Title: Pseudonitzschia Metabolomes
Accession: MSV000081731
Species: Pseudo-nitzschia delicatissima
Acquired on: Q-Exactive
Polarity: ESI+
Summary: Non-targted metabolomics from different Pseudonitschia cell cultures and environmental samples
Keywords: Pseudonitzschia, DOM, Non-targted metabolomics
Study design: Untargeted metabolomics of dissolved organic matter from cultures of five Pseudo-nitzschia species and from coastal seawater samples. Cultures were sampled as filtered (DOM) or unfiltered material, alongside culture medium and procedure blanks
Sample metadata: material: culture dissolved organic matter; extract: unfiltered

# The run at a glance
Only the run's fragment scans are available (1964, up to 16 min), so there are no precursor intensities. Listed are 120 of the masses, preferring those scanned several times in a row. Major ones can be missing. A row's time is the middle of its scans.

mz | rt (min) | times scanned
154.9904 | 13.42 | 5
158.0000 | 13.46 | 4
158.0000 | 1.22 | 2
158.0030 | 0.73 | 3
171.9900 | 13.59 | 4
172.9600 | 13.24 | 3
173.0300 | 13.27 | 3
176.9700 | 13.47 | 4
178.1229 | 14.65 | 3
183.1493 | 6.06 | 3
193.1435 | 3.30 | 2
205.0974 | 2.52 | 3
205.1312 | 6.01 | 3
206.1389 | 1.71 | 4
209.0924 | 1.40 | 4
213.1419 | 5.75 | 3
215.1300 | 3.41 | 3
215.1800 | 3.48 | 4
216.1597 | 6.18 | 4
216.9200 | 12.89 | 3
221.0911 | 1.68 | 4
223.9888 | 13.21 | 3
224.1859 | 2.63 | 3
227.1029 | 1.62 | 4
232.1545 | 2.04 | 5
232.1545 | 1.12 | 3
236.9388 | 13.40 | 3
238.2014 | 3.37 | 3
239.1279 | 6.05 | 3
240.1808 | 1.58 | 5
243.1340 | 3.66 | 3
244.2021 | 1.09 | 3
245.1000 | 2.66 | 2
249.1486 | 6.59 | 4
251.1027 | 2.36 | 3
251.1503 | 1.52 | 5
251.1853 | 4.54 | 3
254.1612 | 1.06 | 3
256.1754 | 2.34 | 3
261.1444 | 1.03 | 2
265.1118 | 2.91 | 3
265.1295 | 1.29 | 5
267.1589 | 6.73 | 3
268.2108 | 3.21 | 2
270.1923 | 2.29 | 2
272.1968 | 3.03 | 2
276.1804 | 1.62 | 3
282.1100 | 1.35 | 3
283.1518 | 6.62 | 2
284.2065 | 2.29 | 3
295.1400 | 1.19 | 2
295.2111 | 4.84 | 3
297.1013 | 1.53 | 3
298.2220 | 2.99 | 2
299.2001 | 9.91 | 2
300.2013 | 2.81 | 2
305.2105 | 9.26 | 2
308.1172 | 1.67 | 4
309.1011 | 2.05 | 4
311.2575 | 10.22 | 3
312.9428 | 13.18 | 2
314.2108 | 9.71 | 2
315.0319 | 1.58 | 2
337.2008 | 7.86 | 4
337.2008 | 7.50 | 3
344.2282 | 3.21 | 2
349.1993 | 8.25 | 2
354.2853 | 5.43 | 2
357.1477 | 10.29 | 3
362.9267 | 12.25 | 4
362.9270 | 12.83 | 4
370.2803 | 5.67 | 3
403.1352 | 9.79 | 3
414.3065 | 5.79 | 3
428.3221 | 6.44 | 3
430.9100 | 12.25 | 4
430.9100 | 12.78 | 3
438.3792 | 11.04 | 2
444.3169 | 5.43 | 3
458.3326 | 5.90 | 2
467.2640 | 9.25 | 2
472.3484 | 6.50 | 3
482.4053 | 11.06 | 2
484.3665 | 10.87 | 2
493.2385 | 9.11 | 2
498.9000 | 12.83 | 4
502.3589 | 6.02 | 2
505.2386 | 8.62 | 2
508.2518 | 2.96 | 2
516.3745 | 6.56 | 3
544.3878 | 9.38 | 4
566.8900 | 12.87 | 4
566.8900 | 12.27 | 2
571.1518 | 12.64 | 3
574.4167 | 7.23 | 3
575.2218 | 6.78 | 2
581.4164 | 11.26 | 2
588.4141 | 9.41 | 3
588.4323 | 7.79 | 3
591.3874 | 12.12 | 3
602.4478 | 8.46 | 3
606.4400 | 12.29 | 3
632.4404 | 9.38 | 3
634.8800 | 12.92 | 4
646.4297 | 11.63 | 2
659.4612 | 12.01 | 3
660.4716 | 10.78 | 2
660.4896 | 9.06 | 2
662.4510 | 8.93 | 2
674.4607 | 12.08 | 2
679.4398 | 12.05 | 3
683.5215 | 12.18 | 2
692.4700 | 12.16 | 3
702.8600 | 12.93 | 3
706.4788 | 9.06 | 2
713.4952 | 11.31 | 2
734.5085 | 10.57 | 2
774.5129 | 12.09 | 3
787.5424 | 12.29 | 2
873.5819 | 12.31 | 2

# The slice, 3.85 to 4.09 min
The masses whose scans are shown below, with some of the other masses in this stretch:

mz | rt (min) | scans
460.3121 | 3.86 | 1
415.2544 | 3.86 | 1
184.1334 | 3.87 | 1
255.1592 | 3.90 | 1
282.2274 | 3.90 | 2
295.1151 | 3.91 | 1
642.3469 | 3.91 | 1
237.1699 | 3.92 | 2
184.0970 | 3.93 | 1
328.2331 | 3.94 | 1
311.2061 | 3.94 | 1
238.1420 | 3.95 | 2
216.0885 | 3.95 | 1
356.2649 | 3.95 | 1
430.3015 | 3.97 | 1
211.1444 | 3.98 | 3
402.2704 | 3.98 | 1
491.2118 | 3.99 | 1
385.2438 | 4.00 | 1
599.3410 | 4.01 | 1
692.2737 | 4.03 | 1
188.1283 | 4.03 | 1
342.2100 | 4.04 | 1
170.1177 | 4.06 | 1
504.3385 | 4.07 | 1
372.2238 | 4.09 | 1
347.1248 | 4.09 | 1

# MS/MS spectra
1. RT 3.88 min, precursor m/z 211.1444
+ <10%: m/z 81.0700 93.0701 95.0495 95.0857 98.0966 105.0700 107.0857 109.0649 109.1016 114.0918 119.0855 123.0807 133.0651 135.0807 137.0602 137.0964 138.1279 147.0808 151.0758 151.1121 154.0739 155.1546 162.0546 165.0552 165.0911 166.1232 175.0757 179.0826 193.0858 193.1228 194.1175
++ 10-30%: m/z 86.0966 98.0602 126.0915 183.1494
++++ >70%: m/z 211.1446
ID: Tentative composition C11H19N2O2+. Confidence 0.87. Class: Carboxylic acids and derivatives.
Fragment ions:
81.0700 C6H9+ (loss of C5H10N2O2)
86.0966 C5H12N+ (loss of C6H7NO2)
93.0701 C7H9+ (loss of C4H10N2O2)
95.0495 C6H7O+ (loss of C5H12N2O)
95.0857 C7H11+ (loss of C4H8N2O2)
98.0602 C5H8NO+ (loss of C6H11NO)
98.0966 C6H12N+ (loss of C5H7NO2)
105.0700 C8H9+ (loss of C3H10N2O2)
107.0857 C8H11+ (loss of C3H8N2O2)
109.0649 C7H9O+ (loss of C4H10N2O)
109.1016 C8H13+ (loss of C3H6N2O2)
114.0918 C6H12NO+ (loss of C5H7NO)
119.0855 C9H11+ (loss of C2H8N2O2)
123.0807 C8H11O+ (loss of C3H8N2O)
126.0915 C7H12NO+ (loss of C4H7NO)
133.0651 C9H9O+
135.0807 C9H11O+ (loss of C2H8N2O)
137.0602 C8H9O2+ (loss of C3H10N2)
137.0964 C9H13O+ (loss of C2H6N2O)
138.1279 C9H16N+ (loss of C2H3NO2)
147.0808 C10H11O+
151.0758 C9H11O2+ (loss of C2H8N2)
151.1121 C10H15O+ (loss of CH4N2O)
155.1546 C9H19N2+ (loss of C2O2)
165.0911 C10H13O2+ (loss of CH6N2)
166.1232 C10H16NO+ (loss of CH3NO)
183.1494 C10H19N2O+ (loss of CO)
194.1175 C11H16NO2+ (loss of NH3)
211.1446 C11H19N2O2+ precursor

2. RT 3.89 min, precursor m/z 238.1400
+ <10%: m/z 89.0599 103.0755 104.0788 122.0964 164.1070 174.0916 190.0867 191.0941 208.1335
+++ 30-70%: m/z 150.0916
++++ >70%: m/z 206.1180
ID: Small ions: 89.0599 C4H9O2+.

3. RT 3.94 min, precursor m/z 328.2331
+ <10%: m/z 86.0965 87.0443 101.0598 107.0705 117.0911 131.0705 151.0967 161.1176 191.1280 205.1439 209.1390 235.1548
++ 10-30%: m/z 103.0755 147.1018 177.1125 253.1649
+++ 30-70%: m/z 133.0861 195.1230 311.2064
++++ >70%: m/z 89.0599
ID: Likely formula C14H30O7 ([M+NH4]+, ion C14H34NO7+). Confidence 1.00.
Ranked candidates for C14H30O7 [M+NH4]+:
OCCCOCCOCCOCCOCCOCCCO 0.10
OCCCOCCCOCCOCCOCCOCCO (in silico) 0.05
CC(O)COC(C)COCCOCCOCCOCCO (in silico) 0.04
something else 0.81
Fragment ions:
87.0443 C4H7O2+
89.0599 C4H9O2+
103.0755 C5H11O2+
107.0705 C4H11O3+
133.0861 C6H13O3+
147.1018 C7H15O3+
151.0967 C6H15O4+ (loss of C8H19NO3)
177.1125 C8H17O4+
195.1230 C8H19O5+ (loss of C6H15NO2)
253.1649 C11H25O6+ (loss of C3H9NO)
311.2064 C14H31O7+ (loss of NH3)

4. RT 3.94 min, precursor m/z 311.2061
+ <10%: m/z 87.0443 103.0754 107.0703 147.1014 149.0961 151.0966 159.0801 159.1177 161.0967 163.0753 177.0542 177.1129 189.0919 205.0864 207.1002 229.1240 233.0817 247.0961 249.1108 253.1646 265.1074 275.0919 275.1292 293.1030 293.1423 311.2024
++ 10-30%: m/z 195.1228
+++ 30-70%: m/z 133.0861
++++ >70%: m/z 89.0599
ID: Comes out with scan 3, and the two masses fit one molecule, C14H30O7, as [M+NH4]+ there and [M+H]+ here. The ion is then C14H31O7+.
Fragment ions:
87.0443 C4H7O2+
89.0599 C4H9O2+
103.0754 C5H11O2+
107.0703 C4H11O3+
133.0861 C6H13O3+ (loss of C8H18O4)
147.1014 C7H15O3+ (loss of C7H16O4)
177.1129 C8H17O4+ (loss of C6H14O3)
195.1228 C8H19O5+ (loss of C6H12O2)

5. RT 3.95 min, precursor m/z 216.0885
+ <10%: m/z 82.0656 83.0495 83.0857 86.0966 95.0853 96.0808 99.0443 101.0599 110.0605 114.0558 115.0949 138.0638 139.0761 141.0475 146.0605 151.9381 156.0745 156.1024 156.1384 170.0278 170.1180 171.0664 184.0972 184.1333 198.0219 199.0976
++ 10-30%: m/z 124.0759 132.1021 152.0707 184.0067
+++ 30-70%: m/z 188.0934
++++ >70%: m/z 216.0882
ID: Losses from the precursor: CO to 188.0934. Small ions: 156.1024 C8H14NO2+, 152.0707 C8H10NO2+, 139.0761 C8H11O2+, 124.0759 C7H10NO+, 101.0599 C5H9O2+.

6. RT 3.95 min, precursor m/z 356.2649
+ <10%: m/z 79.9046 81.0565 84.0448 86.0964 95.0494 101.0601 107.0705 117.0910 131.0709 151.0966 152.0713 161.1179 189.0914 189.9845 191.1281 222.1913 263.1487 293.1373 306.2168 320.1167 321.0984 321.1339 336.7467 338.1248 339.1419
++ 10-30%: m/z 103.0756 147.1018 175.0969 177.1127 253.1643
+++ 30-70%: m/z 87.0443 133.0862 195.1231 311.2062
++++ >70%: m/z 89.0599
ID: Likely formula C16H34O7 ([M+NH4]+, ion C16H38NO7+). Confidence 0.79.
Fragment ions:
87.0443 C4H7O2+
89.0599 C4H9O2+
103.0756 C5H11O2+
107.0705 C4H11O3+
133.0862 C6H13O3+
147.1018 C7H15O3+
151.0966 C6H15O4+
175.0969 C8H15O4+
177.1127 C8H17O4+
191.1281 C9H19O4+
195.1231 C8H19O5+ (loss of C8H19NO2)
253.1643 C11H25O6+ (loss of C5H13NO)
311.2062 C14H31O7+ (loss of C2H7N)

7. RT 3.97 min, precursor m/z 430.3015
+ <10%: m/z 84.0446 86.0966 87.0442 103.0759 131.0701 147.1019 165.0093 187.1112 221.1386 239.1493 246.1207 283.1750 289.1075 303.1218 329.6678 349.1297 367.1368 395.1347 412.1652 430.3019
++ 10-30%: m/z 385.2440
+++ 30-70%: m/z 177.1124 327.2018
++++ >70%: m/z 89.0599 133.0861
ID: Tentative composition C19H44NO9+. Confidence 0.68.
Ranked candidates for C19H40O9 [M+NH4]+:
CC(C)OCCOCCOCCOCCOCCOCCOCCOCCO 0.12
CCCOCCOCCOCCOCCOCCOCCOCCOCCO 0.04
something else 0.84
Fragment ions:
87.0442 C4H7O2+
89.0599 C4H9O2+
133.0861 C6H13O3+
177.1124 C8H17O4+
327.2018 C14H31O8+ (loss of C5H13NO)
385.2440 C17H37O9+ (loss of C2H7N)
430.3019 C19H44NO9+ precursor

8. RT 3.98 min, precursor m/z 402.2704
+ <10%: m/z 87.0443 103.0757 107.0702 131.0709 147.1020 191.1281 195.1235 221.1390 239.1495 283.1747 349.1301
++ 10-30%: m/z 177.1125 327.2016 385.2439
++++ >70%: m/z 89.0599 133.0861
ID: Likely formula C17H36O9 ([M+NH4]+, ion C17H40NO9+). Confidence 0.97. Class: Organooxygen compounds.
Ranked candidates for C17H36O9 [M+NH4]+:
COCCOCCOCCOCCOCCOCCOCCOCCO 0.23
OCCOCCOCCOCCCOCCOCCOCCOCCO (in silico) 0.06
OCCOCCOCCCOCCOCCOCCOCCOCCO (in silico) 0.03
something else 0.68
Fragment ions:
87.0443 C4H7O2+
89.0599 C4H9O2+
133.0861 C6H13O3+
177.1125 C8H17O4+
283.1747 C12H27O7+ (loss of C5H13NO2)
327.2016 C14H31O8+ (loss of C3H9NO)
385.2439 C17H37O9+ (loss of NH3)

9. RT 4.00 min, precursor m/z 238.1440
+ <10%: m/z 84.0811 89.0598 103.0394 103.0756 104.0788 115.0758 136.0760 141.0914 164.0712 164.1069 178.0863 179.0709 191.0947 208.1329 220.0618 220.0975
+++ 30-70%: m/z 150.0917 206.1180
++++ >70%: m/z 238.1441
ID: Composition C13H20NO3+; not identified further. Confidence 0.99.
Fragment ions:
103.0756 C5H11O2+ (loss of C8H9NO)
136.0760 C8H10NO+ (loss of C5H10O2)
150.0917 C9H12NO+ (loss of C4H8O2)
164.1069 C10H14NO+ (loss of C3H6O2)
178.0863 C10H12NO2+ (loss of C3H8O)
206.1180 C12H16NO2+ (loss of CH4O)
238.1441 C13H20NO3+ precursor

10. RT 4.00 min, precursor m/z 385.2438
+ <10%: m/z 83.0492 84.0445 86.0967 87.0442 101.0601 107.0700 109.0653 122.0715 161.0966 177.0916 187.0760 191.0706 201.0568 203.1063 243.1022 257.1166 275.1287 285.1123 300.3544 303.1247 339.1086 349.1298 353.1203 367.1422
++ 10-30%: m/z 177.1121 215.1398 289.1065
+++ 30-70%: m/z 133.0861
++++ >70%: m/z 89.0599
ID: Appears at about the same time as scan 8, and together they fit one molecule, C17H36O9, as [M+NH4]+ there and [M+H]+ here. So this ion is probably C17H37O9+.
Ranked candidates for C17H36O9 [M+H]+:
COCCOCCOCCOCCOCCOCCOCCOCCO 0.15
CC(CO)OCCOCCOCCOCCOCCOCCOCCO (in silico) 0.08
CC(O)COCCOCCOCCOCCOCCOCCOCCO 0.05
OCCCOCCOCCOCCOCCOCCOCCOCCO (in silico) 0.03
something else 0.69
Fragment ions:
89.0599 C4H9O2+
133.0861 C6H13O3+
177.0916 C11H13O2+
177.1121 C8H17O4+
187.0760 C12H11O2+
191.0706 C11H11O3+

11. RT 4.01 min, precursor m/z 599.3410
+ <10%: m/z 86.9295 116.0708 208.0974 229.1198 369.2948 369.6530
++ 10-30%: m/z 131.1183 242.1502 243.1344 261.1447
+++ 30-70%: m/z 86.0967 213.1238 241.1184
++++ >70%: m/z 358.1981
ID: Small ions: 131.1183 C6H15N2O+, 86.0967 C5H12N+. Commonly read as 86.0967 (leucine or isoleucine immonium), though other structures fit. Formula candidates: C27H47N6O9+, score 0.28.

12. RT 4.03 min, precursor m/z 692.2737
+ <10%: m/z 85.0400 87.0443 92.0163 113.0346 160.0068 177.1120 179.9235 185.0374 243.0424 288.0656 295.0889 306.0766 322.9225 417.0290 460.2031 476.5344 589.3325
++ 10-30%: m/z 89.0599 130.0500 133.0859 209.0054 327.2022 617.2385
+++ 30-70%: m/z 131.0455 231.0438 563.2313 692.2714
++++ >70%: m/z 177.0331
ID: Losses from the precursor: C5H7NO3 to 563.2313. Small ions: 133.0859 C6H13O3+, 130.0500 C5H8NO3+, 89.0599 C4H9O2+. Commonly read as 133.0859 (polyethylene glycol unit), 89.0599 (polyethylene glycol unit), though other structures fit.

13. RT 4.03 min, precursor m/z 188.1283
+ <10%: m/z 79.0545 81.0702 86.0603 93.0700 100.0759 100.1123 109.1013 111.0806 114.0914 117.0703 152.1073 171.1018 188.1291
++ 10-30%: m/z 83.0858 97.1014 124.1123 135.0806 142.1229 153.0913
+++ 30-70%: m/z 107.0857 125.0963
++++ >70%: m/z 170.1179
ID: [M+H]+ of C9H17NO3; best candidate, uncertain: 9-amino-9-oxononanoic acid, NC(=O)CCCCCCCC(=O)O. Confidence 0.53. Class: Fatty Acyls.
Ranked candidates for C9H17NO3 [M+H]+:
9-amino-9-oxononanoic acid, NC(=O)CCCCCCCC(=O)O 0.53
8-amino-7-oxononanoic acid, CC(N)C(=O)CCCCCC(=O)O 0.07
8-amino-2-methyl-8-oxooctanoic acid, CC(CCCCCC(N)=O)C(=O)O 0.05
something else 0.35
Fragment ions:
79.0545 C6H7+
83.0858 C6H11+ (loss of C3H7NO3)
97.1014 C7H13+ (loss of C2H5NO3)
107.0857 C8H11+
124.1123 C8H14N+ (loss of CH2O2 + H2O)
125.0963 C8H13O+ (loss of CH5NO2)
135.0806 C9H11O+ (loss of 2 H2O + NH3)
142.1229 C8H16NO+ (loss of CH2O2)
152.1073 C9H14NO+ (loss of 2 H2O)
153.0913 C9H13O2+ (loss of H2O + NH3)
170.1179 C9H16NO2+ (loss of H2O)
171.1018 C9H15O3+ (loss of NH3)
188.1291 C9H18NO3+ precursor

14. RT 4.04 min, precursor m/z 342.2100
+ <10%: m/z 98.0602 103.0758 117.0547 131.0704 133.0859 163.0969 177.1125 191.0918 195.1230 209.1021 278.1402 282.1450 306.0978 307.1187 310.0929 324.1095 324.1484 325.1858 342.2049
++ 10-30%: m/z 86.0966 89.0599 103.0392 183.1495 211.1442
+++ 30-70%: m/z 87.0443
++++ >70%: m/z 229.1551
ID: Small ions: 133.0859 C6H13O3+, 103.0392 C4H7O3+, 89.0599 C4H9O2+, 87.0443 C4H7O2+, 86.0966 C5H12N+.

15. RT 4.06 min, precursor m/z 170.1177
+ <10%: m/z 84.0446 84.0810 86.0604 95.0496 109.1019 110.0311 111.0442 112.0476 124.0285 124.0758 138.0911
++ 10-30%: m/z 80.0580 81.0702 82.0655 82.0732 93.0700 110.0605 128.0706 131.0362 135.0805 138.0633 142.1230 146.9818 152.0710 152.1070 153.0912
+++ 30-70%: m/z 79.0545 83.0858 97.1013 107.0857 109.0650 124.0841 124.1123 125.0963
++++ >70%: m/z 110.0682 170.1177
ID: Comes out with scan 13, and the two masses fit one molecule, C9H17NO3, as [M+H]+ there and [M+H-H2O]+ here. That would make the ion C9H16NO2+.
Fragment ions:
79.0545 C6H7+ (loss of C3H9NO2)
81.0702 C6H9+ (loss of C3H7NO2)
82.0655 C5H8N+ (loss of C4H8O2)
83.0858 C6H11+ (loss of C3H5NO2)
86.0604 C4H8NO+ (loss of C5H8O)
93.0700 C7H9+ (loss of C2H7NO2)
97.1013 C7H13+ (loss of C2H3NO2)
107.0857 C8H11+ (loss of CH5NO2)
109.0650 C7H9O+ (loss of C2H7NO)
109.1019 C8H13+ (loss of CH3NO2)
110.0605 C6H8NO+ (loss of C3H8O)
111.0442 C6H7O2+ (loss of C3H9N)
124.0758 C7H10NO+ (loss of C2H6O)
124.1123 C8H14N+ (loss of CH2O2)
125.0963 C8H13O+ (loss of CH3NO)
128.0706 C6H10NO2+ (loss of C3H6)
135.0805 C9H11O+ (loss of H2O + NH3)
142.1230 C8H16NO+ (loss of CO)
152.1070 C9H14NO+ (loss of H2O)
153.0912 C9H13O2+ (loss of NH3)
170.1177 C9H16NO2+ precursor

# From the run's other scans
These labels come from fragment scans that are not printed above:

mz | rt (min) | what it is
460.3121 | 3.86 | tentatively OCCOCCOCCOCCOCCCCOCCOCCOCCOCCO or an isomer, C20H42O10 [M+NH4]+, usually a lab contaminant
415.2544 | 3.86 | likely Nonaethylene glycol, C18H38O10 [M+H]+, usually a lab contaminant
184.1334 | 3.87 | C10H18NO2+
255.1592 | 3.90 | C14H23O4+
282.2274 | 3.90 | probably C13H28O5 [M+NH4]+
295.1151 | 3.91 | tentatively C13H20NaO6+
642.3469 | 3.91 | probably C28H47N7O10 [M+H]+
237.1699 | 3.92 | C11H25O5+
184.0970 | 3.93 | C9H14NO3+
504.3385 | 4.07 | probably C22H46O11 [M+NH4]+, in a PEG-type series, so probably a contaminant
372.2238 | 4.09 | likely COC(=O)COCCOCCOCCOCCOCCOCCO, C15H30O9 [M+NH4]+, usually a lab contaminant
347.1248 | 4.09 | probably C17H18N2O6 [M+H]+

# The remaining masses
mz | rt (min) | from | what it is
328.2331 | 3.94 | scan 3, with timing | probably [M+NH4]+ of the molecule that gives 311.2061 (C14H30O7)
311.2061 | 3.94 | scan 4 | probably C14H30O7 [M+H]+
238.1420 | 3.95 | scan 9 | C13H20NO3+
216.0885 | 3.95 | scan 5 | unknown
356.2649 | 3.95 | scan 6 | probably C16H34O7 [M+NH4]+
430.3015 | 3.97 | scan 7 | tentatively C19H44NO9+
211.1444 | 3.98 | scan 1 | tentatively C11H19N2O2+
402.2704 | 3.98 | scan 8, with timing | probably [M+NH4]+ of the molecule that gives 385.2438 (C17H36O9), in a PEG-type series, so probably a contaminant
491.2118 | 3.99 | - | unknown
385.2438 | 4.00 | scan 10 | probably C17H36O9 [M+H]+, in a PEG-type series, so probably a contaminant
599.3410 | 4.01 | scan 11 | unknown
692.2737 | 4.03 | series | likely a PEG-type polymer or detergent, one of a series with steps of C2H4O
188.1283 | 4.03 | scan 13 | tentatively 9-amino-9-oxononanoic acid, C9H17NO3 [M+H]+
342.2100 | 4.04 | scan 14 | unknown
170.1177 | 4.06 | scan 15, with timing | probably [M+H-H2O]+ of the molecule that gives 188.1283 (tentatively 9-amino-9-oxononanoic acid)

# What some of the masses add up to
- At 3.94 min, 2 masses probably come from one molecule, C14H30O7: 311.2061 [M+H]+ and 328.2331 [M+NH4]+.
- At 4.00 min, 2 masses probably come from one molecule, C17H36O9, in a PEG-type series, so probably a contaminant: 385.2438 [M+H]+ and 402.2704 [M+NH4]+.
- At 4.03 min, 2 masses probably come from one molecule, tentatively 9-amino-9-oxononanoic acid (C9H17NO3): 188.1283 [M+H]+ and 170.1177 [M+H-H2O]+.